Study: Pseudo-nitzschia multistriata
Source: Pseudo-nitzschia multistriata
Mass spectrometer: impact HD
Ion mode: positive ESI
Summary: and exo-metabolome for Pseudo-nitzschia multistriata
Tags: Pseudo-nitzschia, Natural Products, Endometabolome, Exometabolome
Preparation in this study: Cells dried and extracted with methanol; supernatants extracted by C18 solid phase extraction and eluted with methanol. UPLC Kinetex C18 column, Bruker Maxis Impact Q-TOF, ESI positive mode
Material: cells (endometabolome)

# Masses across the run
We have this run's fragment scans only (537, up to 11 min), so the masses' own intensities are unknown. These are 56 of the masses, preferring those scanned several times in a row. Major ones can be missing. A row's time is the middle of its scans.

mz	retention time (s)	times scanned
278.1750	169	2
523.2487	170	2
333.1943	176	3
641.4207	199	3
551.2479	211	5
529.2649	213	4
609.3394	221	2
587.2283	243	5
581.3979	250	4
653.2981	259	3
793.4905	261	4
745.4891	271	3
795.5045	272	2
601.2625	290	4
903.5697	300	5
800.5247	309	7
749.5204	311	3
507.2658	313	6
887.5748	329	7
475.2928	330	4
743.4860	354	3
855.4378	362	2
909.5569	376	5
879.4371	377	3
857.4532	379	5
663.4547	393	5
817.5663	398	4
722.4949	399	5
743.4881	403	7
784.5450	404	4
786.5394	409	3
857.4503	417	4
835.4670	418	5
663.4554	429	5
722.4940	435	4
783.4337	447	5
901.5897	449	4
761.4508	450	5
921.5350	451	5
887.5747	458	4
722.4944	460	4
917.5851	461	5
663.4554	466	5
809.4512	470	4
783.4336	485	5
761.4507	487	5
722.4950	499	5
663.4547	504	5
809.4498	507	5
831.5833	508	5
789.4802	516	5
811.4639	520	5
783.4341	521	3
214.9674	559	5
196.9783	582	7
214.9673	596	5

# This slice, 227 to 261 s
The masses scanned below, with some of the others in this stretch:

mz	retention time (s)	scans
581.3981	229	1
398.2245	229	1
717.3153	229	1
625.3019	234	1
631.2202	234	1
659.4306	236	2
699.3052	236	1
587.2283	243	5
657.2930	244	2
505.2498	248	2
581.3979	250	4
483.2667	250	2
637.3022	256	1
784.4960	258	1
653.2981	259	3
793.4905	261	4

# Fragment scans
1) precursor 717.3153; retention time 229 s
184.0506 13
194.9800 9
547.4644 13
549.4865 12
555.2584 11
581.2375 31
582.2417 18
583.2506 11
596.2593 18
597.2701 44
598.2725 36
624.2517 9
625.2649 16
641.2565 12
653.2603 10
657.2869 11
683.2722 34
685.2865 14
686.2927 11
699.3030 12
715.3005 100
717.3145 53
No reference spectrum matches. Ranked ion formulas (unconfirmed): C39H49N4O5S2+, score 0.82. The first would be C39H48N4O5S2 as [M+H]+. Assuming C39H49N4O5S2+: assigned ions: 685.2865 C38H45N4O4S2+, 683.2722 C38H43N4O4S2+, 625.2649 C36H41N4O2S2+, 598.2725 C35H40N3O4S+, 582.2417 C34H36N3O4S+, 184.0506 C10H6N3O+. Neutral losses: H2O to 699.3030, CH4O to 685.2865.

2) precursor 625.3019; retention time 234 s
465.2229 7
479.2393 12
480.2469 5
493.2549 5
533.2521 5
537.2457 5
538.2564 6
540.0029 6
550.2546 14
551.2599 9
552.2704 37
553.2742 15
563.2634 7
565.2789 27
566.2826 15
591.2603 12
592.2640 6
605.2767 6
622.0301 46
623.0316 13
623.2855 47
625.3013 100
Tentative composition C36H41N4O6+. This scan alone may not settle the call.

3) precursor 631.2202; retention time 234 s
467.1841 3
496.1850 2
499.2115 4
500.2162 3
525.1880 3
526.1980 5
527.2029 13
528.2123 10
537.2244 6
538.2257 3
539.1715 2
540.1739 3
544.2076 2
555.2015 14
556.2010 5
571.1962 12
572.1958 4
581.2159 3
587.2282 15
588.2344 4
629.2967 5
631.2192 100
Peaks explained: 587.2282 C35H31N4O5+, 571.1962 C34H27N4O5+, 555.2015 C34H27N4O4+. Ion C36H31N4O7+, likely [M+H]+ of C36H30N4O7; structure open. (p = 0.78).
Chance of each structure for C36H30N4O7 [M+H]+:
  C=CC1=C(C(=O)OC)c2cc3[nH]c(cc4nc(c5c6[nH]c(cc1n2)c(C)c6C(=O)C5C(=O)OC)C(C=CC(=O)O)=C4C)c(C)c3C=C: 0.22
  not listed: 0.78

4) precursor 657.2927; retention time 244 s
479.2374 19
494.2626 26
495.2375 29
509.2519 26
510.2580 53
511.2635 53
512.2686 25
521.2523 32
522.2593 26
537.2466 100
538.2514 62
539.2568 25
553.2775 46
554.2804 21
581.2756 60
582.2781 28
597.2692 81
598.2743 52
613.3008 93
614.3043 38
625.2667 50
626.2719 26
Tentative composition C36H41N4O8+. Another ion of the same compound would help confirm this. (p = 0.71)

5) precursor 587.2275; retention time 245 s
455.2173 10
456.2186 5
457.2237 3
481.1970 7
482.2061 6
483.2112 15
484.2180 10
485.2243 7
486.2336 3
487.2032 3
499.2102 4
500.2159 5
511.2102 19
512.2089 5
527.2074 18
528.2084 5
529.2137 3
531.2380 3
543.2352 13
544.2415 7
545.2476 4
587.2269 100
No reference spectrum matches. Ranked ion formulas (unconfirmed): C26H39N2O11S+, score 0.09. Neutral losses: CO2 to 543.2352.

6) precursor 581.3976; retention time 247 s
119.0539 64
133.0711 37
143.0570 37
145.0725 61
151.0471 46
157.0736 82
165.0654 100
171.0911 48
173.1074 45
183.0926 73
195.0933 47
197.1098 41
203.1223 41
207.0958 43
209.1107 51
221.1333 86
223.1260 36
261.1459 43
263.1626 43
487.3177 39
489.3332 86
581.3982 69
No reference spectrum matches. No confident formula. Low-mass fragments fit 173.1074 C11H13N2+, 171.0911 C11H11N2+.

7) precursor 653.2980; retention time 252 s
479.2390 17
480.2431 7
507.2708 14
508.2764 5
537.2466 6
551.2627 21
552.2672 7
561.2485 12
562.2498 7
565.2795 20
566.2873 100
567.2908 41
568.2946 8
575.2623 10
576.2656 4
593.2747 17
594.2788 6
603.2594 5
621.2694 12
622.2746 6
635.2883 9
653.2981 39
Fragments: 635.2883 C37H39N4O6+, 621.2694 C36H37N4O6+, 603.2594 C36H35N4O5+, 593.2747 C35H37N4O5+, 565.2795 C34H37N4O4+, 561.2485 C34H33N4O4+. Ion C37H41N4O7+, likely [M+H]+ of C37H40N4O7; structure open.

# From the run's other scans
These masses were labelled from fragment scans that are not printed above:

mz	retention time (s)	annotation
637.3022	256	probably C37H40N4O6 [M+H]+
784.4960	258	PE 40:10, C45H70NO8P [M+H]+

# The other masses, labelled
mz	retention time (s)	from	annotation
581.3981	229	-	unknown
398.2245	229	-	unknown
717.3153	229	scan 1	unknown
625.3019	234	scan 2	tentatively C36H41N4O6+
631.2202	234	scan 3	probably C36H30N4O7 [M+H]+
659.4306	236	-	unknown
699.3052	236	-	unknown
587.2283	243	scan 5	unknown
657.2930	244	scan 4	tentatively C36H41N4O8+
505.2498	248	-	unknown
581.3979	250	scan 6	unknown
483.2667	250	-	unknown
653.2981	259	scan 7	probably C37H40N4O7 [M+H]+
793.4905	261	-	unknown